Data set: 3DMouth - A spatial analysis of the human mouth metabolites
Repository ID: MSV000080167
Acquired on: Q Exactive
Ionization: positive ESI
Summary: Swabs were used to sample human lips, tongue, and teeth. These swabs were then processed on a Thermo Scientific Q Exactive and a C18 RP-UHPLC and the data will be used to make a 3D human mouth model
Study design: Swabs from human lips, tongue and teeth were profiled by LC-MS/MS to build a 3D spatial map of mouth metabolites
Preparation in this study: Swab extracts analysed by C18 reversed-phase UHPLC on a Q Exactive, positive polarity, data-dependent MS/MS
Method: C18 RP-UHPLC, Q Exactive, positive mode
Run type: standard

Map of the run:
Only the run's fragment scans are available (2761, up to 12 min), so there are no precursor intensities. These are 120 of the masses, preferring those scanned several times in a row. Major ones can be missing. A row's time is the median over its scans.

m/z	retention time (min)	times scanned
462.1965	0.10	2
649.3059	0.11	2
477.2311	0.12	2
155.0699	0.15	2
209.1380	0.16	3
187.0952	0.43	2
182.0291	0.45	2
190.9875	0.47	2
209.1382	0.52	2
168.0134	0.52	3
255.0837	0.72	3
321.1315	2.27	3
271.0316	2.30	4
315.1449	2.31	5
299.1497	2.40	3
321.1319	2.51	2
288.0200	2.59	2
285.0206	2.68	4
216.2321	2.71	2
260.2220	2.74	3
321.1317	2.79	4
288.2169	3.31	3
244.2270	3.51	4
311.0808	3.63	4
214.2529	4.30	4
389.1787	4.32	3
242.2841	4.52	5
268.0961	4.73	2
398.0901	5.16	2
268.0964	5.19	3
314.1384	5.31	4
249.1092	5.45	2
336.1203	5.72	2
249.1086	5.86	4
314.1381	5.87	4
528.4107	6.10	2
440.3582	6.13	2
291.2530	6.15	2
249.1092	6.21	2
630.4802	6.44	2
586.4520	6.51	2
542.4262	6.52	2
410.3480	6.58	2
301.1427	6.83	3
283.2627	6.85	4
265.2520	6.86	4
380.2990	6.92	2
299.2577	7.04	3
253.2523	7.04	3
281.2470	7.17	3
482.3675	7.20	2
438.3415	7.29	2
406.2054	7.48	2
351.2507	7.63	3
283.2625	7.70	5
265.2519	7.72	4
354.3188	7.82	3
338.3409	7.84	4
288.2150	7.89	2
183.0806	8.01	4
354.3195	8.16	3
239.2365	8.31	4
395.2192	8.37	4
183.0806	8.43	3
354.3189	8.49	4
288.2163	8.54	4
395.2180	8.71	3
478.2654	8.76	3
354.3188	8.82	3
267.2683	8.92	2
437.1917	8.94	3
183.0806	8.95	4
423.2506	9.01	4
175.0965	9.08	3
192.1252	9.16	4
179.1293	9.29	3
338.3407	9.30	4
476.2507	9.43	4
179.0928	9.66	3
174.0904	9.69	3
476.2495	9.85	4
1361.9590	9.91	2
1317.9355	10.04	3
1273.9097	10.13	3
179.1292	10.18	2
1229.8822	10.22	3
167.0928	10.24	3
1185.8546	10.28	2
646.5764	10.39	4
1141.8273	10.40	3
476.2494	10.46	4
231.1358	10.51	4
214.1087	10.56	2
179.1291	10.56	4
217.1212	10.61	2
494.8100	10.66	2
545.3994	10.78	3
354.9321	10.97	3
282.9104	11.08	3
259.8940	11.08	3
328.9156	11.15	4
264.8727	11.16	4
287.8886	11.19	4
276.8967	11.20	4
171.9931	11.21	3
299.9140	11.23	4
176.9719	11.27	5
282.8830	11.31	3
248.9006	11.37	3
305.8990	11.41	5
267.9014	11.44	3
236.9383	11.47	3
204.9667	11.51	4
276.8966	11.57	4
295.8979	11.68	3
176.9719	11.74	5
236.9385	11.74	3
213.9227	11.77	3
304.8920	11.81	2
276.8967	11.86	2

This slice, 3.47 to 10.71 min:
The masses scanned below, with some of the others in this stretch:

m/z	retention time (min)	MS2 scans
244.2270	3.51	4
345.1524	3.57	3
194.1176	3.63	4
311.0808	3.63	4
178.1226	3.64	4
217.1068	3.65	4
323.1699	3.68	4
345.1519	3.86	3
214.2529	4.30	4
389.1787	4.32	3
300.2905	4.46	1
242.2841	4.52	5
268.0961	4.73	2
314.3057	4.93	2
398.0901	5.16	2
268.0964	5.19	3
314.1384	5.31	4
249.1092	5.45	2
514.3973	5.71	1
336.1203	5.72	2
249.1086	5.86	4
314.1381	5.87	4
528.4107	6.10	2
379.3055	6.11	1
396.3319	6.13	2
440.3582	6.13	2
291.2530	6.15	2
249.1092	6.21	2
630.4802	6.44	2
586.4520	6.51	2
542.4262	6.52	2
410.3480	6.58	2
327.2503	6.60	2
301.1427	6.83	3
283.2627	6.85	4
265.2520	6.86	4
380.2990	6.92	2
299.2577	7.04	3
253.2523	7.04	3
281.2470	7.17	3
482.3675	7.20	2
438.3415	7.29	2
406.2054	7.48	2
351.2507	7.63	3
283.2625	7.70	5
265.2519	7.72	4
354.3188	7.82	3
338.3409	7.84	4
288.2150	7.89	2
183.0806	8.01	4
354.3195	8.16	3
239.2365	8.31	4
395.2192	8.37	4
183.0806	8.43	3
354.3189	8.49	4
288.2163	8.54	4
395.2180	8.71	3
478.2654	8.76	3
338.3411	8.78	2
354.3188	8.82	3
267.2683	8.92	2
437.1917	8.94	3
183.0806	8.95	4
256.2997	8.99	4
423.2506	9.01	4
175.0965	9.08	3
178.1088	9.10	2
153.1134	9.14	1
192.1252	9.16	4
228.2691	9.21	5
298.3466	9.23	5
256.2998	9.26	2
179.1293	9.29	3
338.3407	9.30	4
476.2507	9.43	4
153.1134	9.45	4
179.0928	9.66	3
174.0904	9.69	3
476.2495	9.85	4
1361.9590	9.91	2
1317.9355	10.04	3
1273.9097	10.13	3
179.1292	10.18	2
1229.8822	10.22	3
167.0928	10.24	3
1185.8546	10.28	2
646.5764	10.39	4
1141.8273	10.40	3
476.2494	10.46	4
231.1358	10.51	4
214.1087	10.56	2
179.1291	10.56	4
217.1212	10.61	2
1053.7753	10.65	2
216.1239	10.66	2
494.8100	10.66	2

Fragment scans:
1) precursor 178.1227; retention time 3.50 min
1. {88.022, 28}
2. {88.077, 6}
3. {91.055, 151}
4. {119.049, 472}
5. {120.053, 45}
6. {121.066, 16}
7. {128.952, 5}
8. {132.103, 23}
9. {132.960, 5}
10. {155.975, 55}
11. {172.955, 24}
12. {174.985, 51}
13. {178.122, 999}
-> Composition C11H16NO+; not identified further.
Annotated peaks:
m/z 91.055 C7H7+ (loss of C4H9NO)
m/z 119.049 C8H7O+ (loss of C3H9N)
m/z 178.122 precursor

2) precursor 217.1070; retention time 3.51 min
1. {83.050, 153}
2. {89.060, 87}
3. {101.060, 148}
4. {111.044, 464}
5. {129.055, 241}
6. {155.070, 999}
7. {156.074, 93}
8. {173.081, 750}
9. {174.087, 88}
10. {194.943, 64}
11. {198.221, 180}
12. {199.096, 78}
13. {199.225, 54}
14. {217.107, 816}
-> Composition C10H17O5+; not identified further.
Annotated peaks:
m/z 83.050 C5H7O+
m/z 89.060 C4H9O2+
m/z 101.060 C5H9O2+
m/z 111.044 C6H7O2+
m/z 129.055 C6H9O3+ (loss of C4H8O2)
m/z 155.070 C8H11O3+ (loss of C2H6O2)
m/z 173.081 C8H13O4+ (loss of C2H4O)
m/z 199.096 C10H15O4+ (loss of H2O)
m/z 217.107 precursor

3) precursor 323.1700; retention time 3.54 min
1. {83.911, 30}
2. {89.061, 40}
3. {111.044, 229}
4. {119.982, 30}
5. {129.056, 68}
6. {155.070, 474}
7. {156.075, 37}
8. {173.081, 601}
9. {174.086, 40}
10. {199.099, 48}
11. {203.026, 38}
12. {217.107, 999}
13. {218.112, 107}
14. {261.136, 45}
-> Composition C14H27O8+; not identified further.
Annotated peaks:
m/z 89.061 C4H9O2+
m/z 111.044 C6H7O2+
m/z 129.056 C6H9O3+
m/z 155.070 C8H11O3+
m/z 173.081 C8H13O4+
m/z 217.107 C10H17O5+
m/z 261.136 C12H21O6+ (loss of C2H6O2)

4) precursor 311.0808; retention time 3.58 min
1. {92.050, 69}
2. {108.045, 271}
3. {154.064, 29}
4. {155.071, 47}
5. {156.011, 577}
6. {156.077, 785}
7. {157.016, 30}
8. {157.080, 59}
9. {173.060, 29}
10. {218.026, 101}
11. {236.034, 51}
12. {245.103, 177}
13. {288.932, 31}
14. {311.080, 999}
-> Neutral formula C12H14N4O4S ([M+H]+); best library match Sulfadimethoxine, SMILES COc1cc(NS(=O)(=O)c2ccc(N)cc2)nc(OC)n1. Ambiguous: Sulfadoxine (COc1ncnc(NS(=O)(=O)c2ccc(N)cc2)c1OC) fits too.
Annotated peaks:
m/z 92.050 C6H6N+
m/z 108.045 C6H6NO+
m/z 155.071 C8H11O3+
m/z 156.011 C6H6NO2S+
m/z 156.077 C6H10N3O2+
m/z 245.103 C12H13N4O2+ (loss of H2O2S)
m/z 311.080 precursor

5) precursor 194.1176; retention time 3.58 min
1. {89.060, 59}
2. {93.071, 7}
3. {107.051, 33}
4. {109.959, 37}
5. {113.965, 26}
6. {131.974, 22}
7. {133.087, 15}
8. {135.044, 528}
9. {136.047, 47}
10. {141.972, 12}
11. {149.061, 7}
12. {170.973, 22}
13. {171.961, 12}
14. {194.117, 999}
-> Composition C11H16NO2+; not identified further.
Annotated peaks:
m/z 107.051 C7H7O+ (loss of C4H9NO)
m/z 135.044 C8H7O2+ (loss of C3H9N)
m/z 194.117 precursor

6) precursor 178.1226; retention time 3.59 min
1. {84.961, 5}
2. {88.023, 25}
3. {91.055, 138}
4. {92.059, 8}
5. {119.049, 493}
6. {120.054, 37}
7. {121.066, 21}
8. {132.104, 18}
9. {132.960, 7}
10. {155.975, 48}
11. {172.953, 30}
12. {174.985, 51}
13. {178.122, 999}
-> Composition C11H16NO+; not identified further.
Annotated peaks:
m/z 91.055 C7H7+ (loss of C4H9NO)
m/z 119.049 C8H7O+ (loss of C3H9N)
m/z 121.066 C8H9O+ (loss of C3H7N)
m/z 178.122 precursor

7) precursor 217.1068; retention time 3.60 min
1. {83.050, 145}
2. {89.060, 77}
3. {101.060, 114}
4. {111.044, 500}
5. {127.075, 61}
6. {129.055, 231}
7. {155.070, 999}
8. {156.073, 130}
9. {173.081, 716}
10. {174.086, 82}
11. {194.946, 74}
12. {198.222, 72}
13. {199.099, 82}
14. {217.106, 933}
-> Composition C10H17O5+; not identified further.
Annotated peaks:
m/z 83.050 C5H7O+
m/z 89.060 C4H9O2+
m/z 101.060 C5H9O2+
m/z 111.044 C6H7O2+
m/z 127.075 C7H11O2+ (loss of C3H6O3)
m/z 129.055 C6H9O3+ (loss of C4H8O2)
m/z 155.070 C8H11O3+ (loss of C2H6O2)
m/z 173.081 C8H13O4+ (loss of C2H4O)
m/z 199.099 C10H15O4+ (loss of H2O)
m/z 217.106 precursor

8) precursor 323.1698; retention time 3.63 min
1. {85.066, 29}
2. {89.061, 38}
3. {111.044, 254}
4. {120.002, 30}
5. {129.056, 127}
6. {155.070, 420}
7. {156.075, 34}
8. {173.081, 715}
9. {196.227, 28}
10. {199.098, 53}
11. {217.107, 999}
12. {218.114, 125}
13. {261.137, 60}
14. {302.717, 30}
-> Composition C14H27O8+; not identified further. Likely class: Fatty Acyls.
Annotated peaks:
m/z 111.044 C6H7O2+
m/z 129.056 C6H9O3+
m/z 155.070 C8H11O3+
m/z 173.081 C8H13O4+
m/z 217.107 C10H17O5+
m/z 261.137 C12H21O6+ (loss of C2H6O2)

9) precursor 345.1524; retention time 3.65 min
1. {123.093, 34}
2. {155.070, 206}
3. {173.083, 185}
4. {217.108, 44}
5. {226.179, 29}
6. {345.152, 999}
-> Composition C14H26NaO8+; not identified further. Likely class: Fatty Acyls. This ion alone may not settle the call.
Annotated peaks:
m/z 155.070 C8H11O3+
m/z 173.083 C8H13O4+
m/z 217.108 C10H17O5+
m/z 345.152 precursor

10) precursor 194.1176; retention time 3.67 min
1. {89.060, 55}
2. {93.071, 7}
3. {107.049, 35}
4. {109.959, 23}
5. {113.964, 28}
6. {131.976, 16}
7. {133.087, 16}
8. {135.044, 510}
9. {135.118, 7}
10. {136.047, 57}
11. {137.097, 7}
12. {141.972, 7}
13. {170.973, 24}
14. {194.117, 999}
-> Composition C11H16NO2+; not identified further.
Annotated peaks:
m/z 107.049 C7H7O+ (loss of C4H9NO)
m/z 135.044 C8H7O2+ (loss of C3H9N)
m/z 194.117 precursor

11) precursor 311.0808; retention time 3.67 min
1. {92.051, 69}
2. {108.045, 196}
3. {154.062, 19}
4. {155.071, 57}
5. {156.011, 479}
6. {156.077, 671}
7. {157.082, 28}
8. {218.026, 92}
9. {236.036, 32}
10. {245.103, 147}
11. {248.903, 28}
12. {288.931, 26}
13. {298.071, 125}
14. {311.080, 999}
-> Neutral formula C12H14N4O4S ([M+H]+); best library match Sulfadimethoxine, SMILES COc1cc(NS(=O)(=O)c2ccc(N)cc2)nc(OC)n1.
Annotated peaks:
m/z 92.051 C6H6N+ from *c1ccc(N)cc1
m/z 108.045 C6H6NO+
m/z 154.062 C6H8N3O2+ from *Nc1cc(OC)nc(OC)n1
m/z 155.071 C8H11O3+
m/z 156.011 C6H6NO2S+ from *S(=O)(=O)c1ccc(N)cc1
m/z 156.077 C6H10N3O2+ from *Nc1cc(OC)nc(OC)n1
m/z 245.103 C12H13N4O2+ (loss of H2O2S)
m/z 311.080 precursor

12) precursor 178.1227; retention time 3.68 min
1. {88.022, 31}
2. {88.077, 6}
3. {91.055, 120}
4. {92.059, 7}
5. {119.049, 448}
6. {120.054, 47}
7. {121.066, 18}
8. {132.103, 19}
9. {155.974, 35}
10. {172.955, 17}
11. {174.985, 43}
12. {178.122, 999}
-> Composition C11H16NO+; not identified further.
Annotated peaks:
m/z 91.055 C7H7+ (loss of C4H9NO)
m/z 119.049 C8H7O+ (loss of C3H9N)
m/z 178.122 precursor

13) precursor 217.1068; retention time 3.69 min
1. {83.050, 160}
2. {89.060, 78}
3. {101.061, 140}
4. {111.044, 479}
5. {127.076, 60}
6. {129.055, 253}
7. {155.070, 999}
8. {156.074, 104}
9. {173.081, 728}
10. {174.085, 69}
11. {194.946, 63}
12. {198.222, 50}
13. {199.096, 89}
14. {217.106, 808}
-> Composition C10H17O5+; not identified further.
Annotated peaks:
m/z 83.050 C5H7O+
m/z 89.060 C4H9O2+
m/z 101.061 C5H9O2+
m/z 111.044 C6H7O2+
m/z 127.076 C7H11O2+ (loss of C3H6O3)
m/z 129.055 C6H9O3+ (loss of C4H8O2)
m/z 155.070 C8H11O3+ (loss of C2H6O2)
m/z 173.081 C8H13O4+ (loss of C2H4O)
m/z 199.096 C10H15O4+ (loss of H2O)
m/z 217.106 precursor

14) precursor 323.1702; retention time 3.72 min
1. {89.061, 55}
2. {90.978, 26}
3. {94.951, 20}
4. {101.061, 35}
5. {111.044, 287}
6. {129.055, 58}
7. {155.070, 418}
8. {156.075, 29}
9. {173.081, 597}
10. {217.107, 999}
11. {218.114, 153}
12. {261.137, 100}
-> Composition C14H27O8+; not identified further.
Annotated peaks:
m/z 89.061 C4H9O2+
m/z 111.044 C6H7O2+
m/z 129.055 C6H9O3+
m/z 155.070 C8H11O3+
m/z 173.081 C8H13O4+
m/z 217.107 C10H17O5+

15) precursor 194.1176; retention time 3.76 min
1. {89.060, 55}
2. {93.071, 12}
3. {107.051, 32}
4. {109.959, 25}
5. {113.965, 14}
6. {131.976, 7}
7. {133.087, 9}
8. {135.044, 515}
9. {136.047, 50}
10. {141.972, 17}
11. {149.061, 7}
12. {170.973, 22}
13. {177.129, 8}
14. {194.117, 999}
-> Composition C11H16NO2+; not identified further.
Annotated peaks:
m/z 107.051 C7H7O+ (loss of C4H9NO)
m/z 135.044 C8H7O2+ (loss of C3H9N)
m/z 194.117 precursor

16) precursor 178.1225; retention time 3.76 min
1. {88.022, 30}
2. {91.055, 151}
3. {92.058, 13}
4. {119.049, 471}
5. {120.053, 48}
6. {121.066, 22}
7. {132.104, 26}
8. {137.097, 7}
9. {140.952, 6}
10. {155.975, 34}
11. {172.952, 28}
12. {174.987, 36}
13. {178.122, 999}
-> Composition C11H16NO+; not identified further.
Annotated peaks:
m/z 91.055 C7H7+ (loss of C4H9NO)
m/z 119.049 C8H7O+ (loss of C3H9N)
m/z 121.066 C8H9O+ (loss of C3H7N)
m/z 178.122 precursor

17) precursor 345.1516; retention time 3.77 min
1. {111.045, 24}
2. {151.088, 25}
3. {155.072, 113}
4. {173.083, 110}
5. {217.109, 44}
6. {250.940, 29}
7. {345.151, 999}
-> Composition C14H26NaO8+; not identified further. Likely class: Fatty Acyls. This ion alone may not settle the call.
Annotated peaks:
m/z 111.045 C6H7O2+
m/z 155.072 C8H11O3+
m/z 173.083 C8H13O4+
m/z 217.109 C10H17O5+
m/z 345.151 precursor

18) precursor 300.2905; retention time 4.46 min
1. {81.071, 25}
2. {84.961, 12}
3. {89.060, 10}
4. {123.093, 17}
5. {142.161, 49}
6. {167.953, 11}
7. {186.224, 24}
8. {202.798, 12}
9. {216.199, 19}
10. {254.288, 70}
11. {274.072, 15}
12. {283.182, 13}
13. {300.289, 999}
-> Composition C18H38NO2+; not identified further.
Annotated peaks:
m/z 81.071 C6H9+
m/z 142.161 C9H20N+
m/z 186.224 C12H28N+
m/z 216.199 C12H26NO2+ (loss of C6H12)
m/z 254.288 C17H36N+ (loss of CH2O2)
m/z 300.289 precursor
Possible structures for C18H37NO2 [M+H]+ (probability):
0.16 2-(octylamino)decanoic acid, CCCCCCCCNC(CCCCCCCC)C(=O)O
0.10 2-(hexylamino)dodecanoic acid, CCCCCCCCCCC(NCCCCCC)C(=O)O
0.74 other

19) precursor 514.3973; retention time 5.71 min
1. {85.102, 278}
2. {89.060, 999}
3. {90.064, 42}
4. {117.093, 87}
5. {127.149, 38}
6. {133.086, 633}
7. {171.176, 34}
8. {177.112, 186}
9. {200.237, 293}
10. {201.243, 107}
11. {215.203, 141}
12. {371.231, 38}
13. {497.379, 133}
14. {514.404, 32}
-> Composition C25H56NO9+; not identified further. Likely class: Organooxygen compounds.
Annotated peaks:
m/z 85.102 C6H13+
m/z 89.060 C4H9O2+
m/z 117.093 C6H13O2+
m/z 133.086 C6H13O3+
m/z 177.112 C8H17O4+
m/z 200.237 C13H30N+
m/z 215.203 C13H27O2+

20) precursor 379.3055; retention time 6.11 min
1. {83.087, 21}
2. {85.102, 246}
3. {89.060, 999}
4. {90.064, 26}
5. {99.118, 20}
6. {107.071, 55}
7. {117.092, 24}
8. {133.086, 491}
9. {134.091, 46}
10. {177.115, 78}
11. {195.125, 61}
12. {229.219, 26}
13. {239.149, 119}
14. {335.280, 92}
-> C20H43O6+; most likely C20H42O6 as [M+H]+. No structure assigned.
Annotated peaks:
m/z 85.102 C6H13+
m/z 89.060 C4H9O2+
m/z 107.071 C4H11O3+
m/z 133.086 C6H13O3+
m/z 177.115 C8H17O4+
m/z 195.125 C8H19O5+
m/z 239.149 C10H23O6+
m/z 335.280 C18H39O5+ (loss of C2H4O)
Possible structures for C20H42O6 [M+H]+ (probability):
0.43 2-[2-[2-[2-(2-decoxyethoxy)ethoxy]ethoxy]ethoxy]ethanol, CCCCCCCCCCOCCOCCOCCOCCOCCO
0.17 CCCCCCCCC(C)OCCOCCOCCOCCOCCO
0.04 CCCCCCC(C)CCOCCOCCOCCOCCOCCO
0.36 other

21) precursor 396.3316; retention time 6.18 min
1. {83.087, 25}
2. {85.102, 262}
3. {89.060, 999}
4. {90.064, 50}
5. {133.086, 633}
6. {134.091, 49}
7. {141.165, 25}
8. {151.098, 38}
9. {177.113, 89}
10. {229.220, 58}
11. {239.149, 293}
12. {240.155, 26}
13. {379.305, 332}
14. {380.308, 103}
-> Appears at about the same time as scan 20, and together they fit one molecule, C20H42O6, as [M+H]+ there and [M+NH4]+ here. [M+NH4]+ of C20H42O6; a weak lead is 2-[2-[2-[2-(2-decoxyethoxy)ethoxy]ethoxy]ethoxy]ethanol, CCCCCCCCCCOCCOCCOCCOCCOCCO or something close to it. Likely class: Organooxygen compounds.
Annotated peaks:
m/z 85.102 C6H13+
m/z 89.060 C4H9O2+
m/z 133.086 C6H13O3+
m/z 177.113 C8H17O4+
m/z 239.149 C10H23O6+
m/z 379.305 C20H43O6+ (loss of NH3)

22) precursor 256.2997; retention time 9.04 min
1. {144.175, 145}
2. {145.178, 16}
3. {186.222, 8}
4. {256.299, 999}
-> Composition C17H38N+; not identified further.
Annotated peaks:
m/z 144.175 C9H22N+
m/z 186.222 C12H28N+ (loss of C5H10)
m/z 256.299 precursor

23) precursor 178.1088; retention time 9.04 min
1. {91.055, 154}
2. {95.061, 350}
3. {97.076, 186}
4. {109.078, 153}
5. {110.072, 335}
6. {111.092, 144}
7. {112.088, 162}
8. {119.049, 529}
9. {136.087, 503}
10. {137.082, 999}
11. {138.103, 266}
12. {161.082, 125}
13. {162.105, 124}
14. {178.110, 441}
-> Composition C8H12N5+; not identified further.
Annotated peaks:
m/z 95.061 C5H7N2+ (loss of C3H5N3)
m/z 97.076 C5H9N2+ (loss of C3H3N3)
m/z 109.078 C6H9N2+ (loss of C2H3N3)
m/z 110.072 C5H8N3+ (loss of C3H4N2)
m/z 111.092 C6H11N2+ (loss of C2HN3)
m/z 112.088 C5H10N3+ (loss of C3H2N2)
m/z 136.087 C7H10N3+ (loss of CH2N2)
m/z 137.082 C6H9N4+ (loss of C2H3N)
m/z 138.103 C7H12N3+ (loss of CN2)
m/z 161.082 C8H9N4+ (loss of NH3)
m/z 178.110 precursor

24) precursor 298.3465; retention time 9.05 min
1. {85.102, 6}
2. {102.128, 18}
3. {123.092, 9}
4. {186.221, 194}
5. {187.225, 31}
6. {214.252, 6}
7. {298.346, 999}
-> Composition C20H44N+; not identified further. Likely class: Organonitrogen compounds.
Annotated peaks:
m/z 102.128 C6H16N+
m/z 186.221 C12H28N+
m/z 298.346 precursor

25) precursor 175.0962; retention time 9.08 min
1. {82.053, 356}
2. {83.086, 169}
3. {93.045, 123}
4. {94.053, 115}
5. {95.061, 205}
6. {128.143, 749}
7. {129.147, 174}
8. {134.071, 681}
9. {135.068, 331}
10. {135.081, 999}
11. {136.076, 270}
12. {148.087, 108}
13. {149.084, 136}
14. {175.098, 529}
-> Composition C7H12N4Na+; not identified further. This ion alone may not settle the call.
Annotated peaks:
m/z 93.045 C5H5N2+ (loss of C2H7N2Na)
m/z 95.061 C5H7N2+ (loss of C2H5N2Na)
m/z 134.071 C7H8N3+
m/z 148.087 C6H11N3Na+ (loss of HCN)
m/z 175.098 precursor

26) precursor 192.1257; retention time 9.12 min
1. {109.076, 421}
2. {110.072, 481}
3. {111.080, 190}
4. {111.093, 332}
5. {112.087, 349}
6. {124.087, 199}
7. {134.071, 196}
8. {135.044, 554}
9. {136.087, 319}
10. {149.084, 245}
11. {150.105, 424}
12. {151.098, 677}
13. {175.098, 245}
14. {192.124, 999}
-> Composition C9H14N5+; not identified further.
Annotated peaks:
m/z 109.076 C6H9N2+ (loss of C3H5N3)
m/z 110.072 C5H8N3+ (loss of C4H6N2)
m/z 111.093 C6H11N2+ (loss of C3H3N3)
m/z 112.087 C5H10N3+ (loss of C4H4N2)
m/z 124.087 C6H10N3+ (loss of C3H4N2)
m/z 134.071 C7H8N3+ (loss of C2H6N2)
m/z 136.087 C7H10N3+ (loss of C2H4N2)
m/z 149.084 C7H9N4+ (loss of C2H5N)
m/z 150.105 C8H12N3+ (loss of CH2N2)
m/z 151.098 C7H11N4+ (loss of C2H3N)
m/z 175.098 C9H11N4+ (loss of NH3)
m/z 192.124 precursor

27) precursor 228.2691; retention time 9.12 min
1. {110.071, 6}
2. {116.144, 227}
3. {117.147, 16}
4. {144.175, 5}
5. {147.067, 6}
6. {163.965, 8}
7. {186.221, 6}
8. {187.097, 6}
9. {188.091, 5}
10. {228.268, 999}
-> Composition C15H34N+; not identified further.
Annotated peaks:
m/z 116.144 C7H18N+
m/z 228.268 precursor

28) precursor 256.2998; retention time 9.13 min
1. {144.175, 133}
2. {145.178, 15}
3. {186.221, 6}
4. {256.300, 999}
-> Composition C17H38N+; not identified further.
Annotated peaks:
m/z 144.175 C9H22N+
m/z 186.221 C12H28N+ (loss of C5H10)
m/z 256.300 precursor

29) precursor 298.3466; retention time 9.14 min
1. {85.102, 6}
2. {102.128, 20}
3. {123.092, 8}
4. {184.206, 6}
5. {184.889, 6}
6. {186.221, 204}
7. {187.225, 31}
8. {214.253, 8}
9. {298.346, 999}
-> Composition C20H44N+; not identified further.
Annotated peaks:
m/z 102.128 C6H16N+
m/z 186.221 C12H28N+
m/z 298.346 precursor

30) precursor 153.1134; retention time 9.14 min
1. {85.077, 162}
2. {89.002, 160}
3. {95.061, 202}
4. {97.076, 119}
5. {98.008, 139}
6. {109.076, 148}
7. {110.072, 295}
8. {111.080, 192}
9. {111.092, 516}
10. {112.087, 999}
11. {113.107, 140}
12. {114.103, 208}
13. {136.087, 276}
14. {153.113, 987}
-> Composition C7H13N4+; not identified further.
Annotated peaks:
m/z 85.077 C4H9N2+ (loss of C3H4N2)
m/z 95.061 C5H7N2+ (loss of C2H6N2)
m/z 97.076 C5H9N2+ (loss of C2H4N2)
m/z 109.076 C6H9N2+ (loss of CH4N2)
m/z 110.072 C5H8N3+ (loss of C2H5N)
m/z 111.092 C6H11N2+ (loss of CH2N2)
m/z 112.087 C5H10N3+ (loss of C2H3N)
m/z 113.107 C6H13N2+ (loss of CN2)
m/z 114.103 C5H12N3+ (loss of C2HN)
m/z 136.087 C7H10N3+ (loss of NH3)
m/z 153.113 precursor

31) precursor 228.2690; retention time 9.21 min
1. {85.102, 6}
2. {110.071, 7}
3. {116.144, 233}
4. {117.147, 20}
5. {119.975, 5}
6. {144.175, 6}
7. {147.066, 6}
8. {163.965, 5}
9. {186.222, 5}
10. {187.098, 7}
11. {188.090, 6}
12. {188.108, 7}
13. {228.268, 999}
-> Composition C15H34N+; not identified further.
Annotated peaks:
m/z 116.144 C7H18N+
m/z 228.268 precursor

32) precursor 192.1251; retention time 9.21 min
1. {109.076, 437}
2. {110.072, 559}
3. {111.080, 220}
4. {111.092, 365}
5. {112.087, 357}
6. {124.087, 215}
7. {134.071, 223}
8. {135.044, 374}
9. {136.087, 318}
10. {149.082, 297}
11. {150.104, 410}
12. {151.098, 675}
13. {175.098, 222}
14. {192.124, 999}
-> Composition C9H14N5+; not identified further.
Annotated peaks:
m/z 109.076 C6H9N2+ (loss of C3H5N3)
m/z 110.072 C5H8N3+ (loss of C4H6N2)
m/z 111.092 C6H11N2+ (loss of C3H3N3)
m/z 112.087 C5H10N3+ (loss of C4H4N2)
m/z 124.087 C6H10N3+ (loss of C3H4N2)
m/z 134.071 C7H8N3+ (loss of C2H6N2)
m/z 136.087 C7H10N3+ (loss of C2H4N2)
m/z 149.082 C7H9N4+ (loss of C2H5N)
m/z 150.104 C8H12N3+ (loss of CH2N2)
m/z 151.098 C7H11N4+ (loss of C2H3N)
m/z 175.098 C9H11N4+ (loss of NH3)
m/z 192.124 precursor

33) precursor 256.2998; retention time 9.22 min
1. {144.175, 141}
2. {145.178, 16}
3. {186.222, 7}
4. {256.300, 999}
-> Composition C17H38N+; not identified further. Likely class: Organonitrogen compounds.
Annotated peaks:
m/z 144.175 C9H22N+
m/z 186.222 C12H28N+ (loss of C5H10)
m/z 256.300 precursor

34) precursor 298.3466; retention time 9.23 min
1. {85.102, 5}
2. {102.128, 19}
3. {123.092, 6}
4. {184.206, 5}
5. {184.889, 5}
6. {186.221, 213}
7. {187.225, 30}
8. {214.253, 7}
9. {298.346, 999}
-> Composition C20H44N+; not identified further.
Annotated peaks:
m/z 102.128 C6H16N+
m/z 186.221 C12H28N+
m/z 298.346 precursor

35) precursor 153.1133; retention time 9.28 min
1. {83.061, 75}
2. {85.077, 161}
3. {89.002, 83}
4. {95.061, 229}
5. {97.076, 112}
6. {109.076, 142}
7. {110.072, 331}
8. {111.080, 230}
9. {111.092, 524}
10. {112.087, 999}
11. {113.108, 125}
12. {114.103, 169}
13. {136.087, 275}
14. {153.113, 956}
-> Composition C7H13N4+; not identified further.
Annotated peaks:
m/z 83.061 C4H7N2+ (loss of C3H6N2)
m/z 85.077 C4H9N2+ (loss of C3H4N2)
m/z 95.061 C5H7N2+ (loss of C2H6N2)
m/z 97.076 C5H9N2+ (loss of C2H4N2)
m/z 109.076 C6H9N2+ (loss of CH4N2)
m/z 110.072 C5H8N3+ (loss of C2H5N)
m/z 111.092 C6H11N2+ (loss of CH2N2)
m/z 112.087 C5H10N3+ (loss of C2H3N)
m/z 113.108 C6H13N2+ (loss of CN2)
m/z 114.103 C5H12N3+ (loss of C2HN)
m/z 136.087 C7H10N3+ (loss of NH3)
m/z 153.113 precursor

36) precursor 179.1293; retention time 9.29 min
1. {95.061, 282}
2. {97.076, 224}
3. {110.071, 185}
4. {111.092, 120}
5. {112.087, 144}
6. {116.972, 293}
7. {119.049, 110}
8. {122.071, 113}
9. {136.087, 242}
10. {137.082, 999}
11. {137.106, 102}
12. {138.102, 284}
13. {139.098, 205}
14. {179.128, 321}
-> Composition C9H15N4+; not identified further.
Annotated peaks:
m/z 95.061 C5H7N2+ (loss of C4H8N2)
m/z 97.076 C5H9N2+ (loss of C4H6N2)
m/z 110.071 C5H8N3+ (loss of C4H7N)
m/z 111.092 C6H11N2+ (loss of C3H4N2)
m/z 112.087 C5H10N3+ (loss of C4H5N)
m/z 122.071 C6H8N3+ (loss of C3H7N)
m/z 136.087 C7H10N3+ (loss of C2H5N)
m/z 137.082 C6H9N4+ (loss of C3H6)
m/z 138.102 C7H12N3+ (loss of C2H3N)
m/z 139.098 C6H11N4+ (loss of C3H4)
m/z 179.128 precursor

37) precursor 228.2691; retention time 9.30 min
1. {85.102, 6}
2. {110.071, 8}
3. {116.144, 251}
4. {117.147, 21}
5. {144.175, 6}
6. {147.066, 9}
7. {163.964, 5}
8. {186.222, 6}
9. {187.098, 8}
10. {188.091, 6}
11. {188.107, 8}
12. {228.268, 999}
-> Composition C15H34N+; not identified further.
Annotated peaks:
m/z 116.144 C7H18N+
m/z 228.268 precursor

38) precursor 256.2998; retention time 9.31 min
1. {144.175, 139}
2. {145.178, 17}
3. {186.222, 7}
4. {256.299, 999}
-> Composition C17H38N+; not identified further.
Annotated peaks:
m/z 144.175 C9H22N+
m/z 186.222 C12H28N+ (loss of C5H10)
m/z 256.299 precursor

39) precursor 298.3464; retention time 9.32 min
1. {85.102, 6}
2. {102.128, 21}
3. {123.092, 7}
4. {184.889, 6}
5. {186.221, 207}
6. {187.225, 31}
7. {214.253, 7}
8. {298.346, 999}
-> Composition C20H44N+; not identified further.
Annotated peaks:
m/z 102.128 C6H16N+
m/z 186.221 C12H28N+
m/z 298.346 precursor

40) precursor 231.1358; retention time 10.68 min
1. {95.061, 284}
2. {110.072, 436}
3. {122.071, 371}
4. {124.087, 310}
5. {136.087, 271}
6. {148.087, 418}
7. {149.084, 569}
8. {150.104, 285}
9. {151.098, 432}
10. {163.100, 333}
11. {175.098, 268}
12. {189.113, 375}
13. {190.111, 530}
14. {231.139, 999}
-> Composition C11H15N6+; not identified further. This ion alone may not settle the call.
Annotated peaks:
m/z 95.061 C5H7N2+
m/z 110.072 C5H8N3+
m/z 122.071 C6H8N3+
m/z 124.087 C6H10N3+
m/z 136.087 C7H10N3+ (loss of C4H5N3)
m/z 148.087 C8H10N3+ (loss of C3H5N3)
m/z 149.084 C7H9N4+ (loss of C4H6N2)
m/z 150.104 C8H12N3+ (loss of C3H3N3)
m/z 151.098 C7H11N4+ (loss of C4H4N2)
m/z 163.100 C8H11N4+ (loss of C3H4N2)
m/z 175.098 C9H11N4+ (loss of C2H4N2)
m/z 189.113 C10H13N4+ (loss of CH2N2)
m/z 190.111 C9H12N5+ (loss of C2H3N)
m/z 231.139 precursor

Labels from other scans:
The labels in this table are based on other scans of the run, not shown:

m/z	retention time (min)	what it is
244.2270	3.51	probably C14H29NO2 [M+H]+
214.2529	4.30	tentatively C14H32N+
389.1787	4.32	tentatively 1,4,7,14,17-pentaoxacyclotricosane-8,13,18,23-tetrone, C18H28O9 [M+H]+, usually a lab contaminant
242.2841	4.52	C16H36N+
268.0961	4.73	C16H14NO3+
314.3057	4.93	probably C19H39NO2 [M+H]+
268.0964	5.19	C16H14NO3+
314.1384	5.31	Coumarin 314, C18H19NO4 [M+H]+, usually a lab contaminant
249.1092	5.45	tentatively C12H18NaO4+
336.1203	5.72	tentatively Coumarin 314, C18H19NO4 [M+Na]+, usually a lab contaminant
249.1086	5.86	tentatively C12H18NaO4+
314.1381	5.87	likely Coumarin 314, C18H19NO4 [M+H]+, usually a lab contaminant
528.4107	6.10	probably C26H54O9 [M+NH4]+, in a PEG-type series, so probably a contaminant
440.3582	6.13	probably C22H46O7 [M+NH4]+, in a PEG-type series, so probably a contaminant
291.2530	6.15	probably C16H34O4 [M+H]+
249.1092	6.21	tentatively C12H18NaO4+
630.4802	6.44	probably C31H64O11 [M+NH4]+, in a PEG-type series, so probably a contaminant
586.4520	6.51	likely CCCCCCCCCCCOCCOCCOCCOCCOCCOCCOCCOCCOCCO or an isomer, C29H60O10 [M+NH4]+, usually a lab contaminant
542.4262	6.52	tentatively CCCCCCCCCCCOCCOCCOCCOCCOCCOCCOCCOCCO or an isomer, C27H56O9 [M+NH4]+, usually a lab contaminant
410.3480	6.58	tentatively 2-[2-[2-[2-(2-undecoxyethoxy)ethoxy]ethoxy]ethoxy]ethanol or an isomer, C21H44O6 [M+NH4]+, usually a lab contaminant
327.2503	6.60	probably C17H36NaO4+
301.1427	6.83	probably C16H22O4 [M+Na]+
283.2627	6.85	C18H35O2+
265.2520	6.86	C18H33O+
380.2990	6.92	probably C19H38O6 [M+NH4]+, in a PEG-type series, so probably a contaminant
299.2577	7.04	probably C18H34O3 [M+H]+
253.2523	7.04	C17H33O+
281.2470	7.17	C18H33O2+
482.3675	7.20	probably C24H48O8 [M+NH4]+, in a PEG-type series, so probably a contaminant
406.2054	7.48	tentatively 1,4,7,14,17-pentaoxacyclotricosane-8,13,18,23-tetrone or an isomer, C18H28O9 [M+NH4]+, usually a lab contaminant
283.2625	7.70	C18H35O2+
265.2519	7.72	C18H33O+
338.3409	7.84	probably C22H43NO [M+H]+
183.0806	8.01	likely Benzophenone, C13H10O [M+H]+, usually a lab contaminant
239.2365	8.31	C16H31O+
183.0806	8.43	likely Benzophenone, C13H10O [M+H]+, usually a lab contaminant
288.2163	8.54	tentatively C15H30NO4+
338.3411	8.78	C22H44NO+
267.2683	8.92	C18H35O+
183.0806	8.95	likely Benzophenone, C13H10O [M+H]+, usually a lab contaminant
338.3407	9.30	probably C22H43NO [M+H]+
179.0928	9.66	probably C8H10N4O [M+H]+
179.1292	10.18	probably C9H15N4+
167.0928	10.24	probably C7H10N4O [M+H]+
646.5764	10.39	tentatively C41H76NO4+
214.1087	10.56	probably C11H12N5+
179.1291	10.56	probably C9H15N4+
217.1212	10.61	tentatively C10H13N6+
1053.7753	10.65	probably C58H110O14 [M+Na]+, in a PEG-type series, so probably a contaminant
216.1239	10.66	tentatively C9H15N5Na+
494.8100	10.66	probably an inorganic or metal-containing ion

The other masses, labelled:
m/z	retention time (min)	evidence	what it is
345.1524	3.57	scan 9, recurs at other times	probably C14H26NaO8+ (perhaps background, or a peak's tail)
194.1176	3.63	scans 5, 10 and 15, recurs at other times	C11H16NO2+ (perhaps background, or a peak's tail)
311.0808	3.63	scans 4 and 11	putatively Sulfadimethoxine or an isomer, C12H14N4O4S [M+H]+, often an added standard
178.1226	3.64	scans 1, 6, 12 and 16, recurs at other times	C11H16NO+ (perhaps background, or a peak's tail)
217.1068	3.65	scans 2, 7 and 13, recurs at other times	C10H17O5+ (perhaps background, or a peak's tail)
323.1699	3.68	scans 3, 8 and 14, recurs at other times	C14H27O8+ (perhaps background, or a peak's tail)
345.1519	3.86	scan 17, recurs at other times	probably C14H26NaO8+ (perhaps background, or a peak's tail)
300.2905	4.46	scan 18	C18H38NO2+
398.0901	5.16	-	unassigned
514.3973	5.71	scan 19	C25H56NO9+
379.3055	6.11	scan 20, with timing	probably [M+H]+ of the molecule that gives 396.3319 (C20H42O6), usually a lab contaminant
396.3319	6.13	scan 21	tentatively 2-[2-[2-[2-(2-decoxyethoxy)ethoxy]ethoxy]ethoxy]ethanol or an isomer, C20H42O6 [M+NH4]+, usually a lab contaminant
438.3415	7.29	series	probably a PEG-type polymer or detergent, one of a series 44.026 Da apart in neutral mass
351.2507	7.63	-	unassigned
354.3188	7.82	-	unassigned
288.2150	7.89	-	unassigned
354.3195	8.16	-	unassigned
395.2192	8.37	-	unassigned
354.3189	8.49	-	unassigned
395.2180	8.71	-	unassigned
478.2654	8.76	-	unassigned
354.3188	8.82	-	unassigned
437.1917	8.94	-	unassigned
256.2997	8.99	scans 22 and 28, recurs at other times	C17H38N+ (perhaps background, or a peak's tail)
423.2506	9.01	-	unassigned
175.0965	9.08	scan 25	probably C7H12N4Na+
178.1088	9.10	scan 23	C8H12N5+
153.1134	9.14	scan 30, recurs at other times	C7H13N4+ (perhaps background, or a peak's tail)
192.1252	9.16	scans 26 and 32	C9H14N5+
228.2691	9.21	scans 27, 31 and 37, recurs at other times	C15H34N+ (perhaps background, or a peak's tail)
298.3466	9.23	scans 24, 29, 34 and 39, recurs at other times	C20H44N+ (perhaps background, or a peak's tail)
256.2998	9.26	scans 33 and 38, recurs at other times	C17H38N+ (perhaps background, or a peak's tail)
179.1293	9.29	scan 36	C9H15N4+
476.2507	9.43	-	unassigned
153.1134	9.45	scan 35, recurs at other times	C7H13N4+ (perhaps background, or a peak's tail)
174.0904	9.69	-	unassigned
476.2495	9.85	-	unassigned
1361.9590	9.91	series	probably a PEG-type polymer or detergent, one of a series 44.026 Da apart in neutral mass
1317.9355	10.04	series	probably a PEG-type polymer or detergent, one of a series 44.026 Da apart in neutral mass
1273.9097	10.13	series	probably a PEG-type polymer or detergent, one of a series 44.026 Da apart in neutral mass
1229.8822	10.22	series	probably a PEG-type polymer or detergent, one of a series 44.026 Da apart in neutral mass
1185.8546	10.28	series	probably a PEG-type polymer or detergent, one of a series 44.026 Da apart in neutral mass
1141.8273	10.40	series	probably a PEG-type polymer or detergent, one of a series 44.026 Da apart in neutral mass
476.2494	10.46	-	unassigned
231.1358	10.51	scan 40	probably C11H15N6+

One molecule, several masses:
- At 6.13 min, 2 masses probably come from one molecule, tentatively 2-[2-[2-[2-(2-decoxyethoxy)ethoxy]ethoxy]ethoxy]ethanol or an isomer (C20H42O6), usually a lab contaminant: 396.3319 [M+NH4]+ and 379.3055 [M+H]+.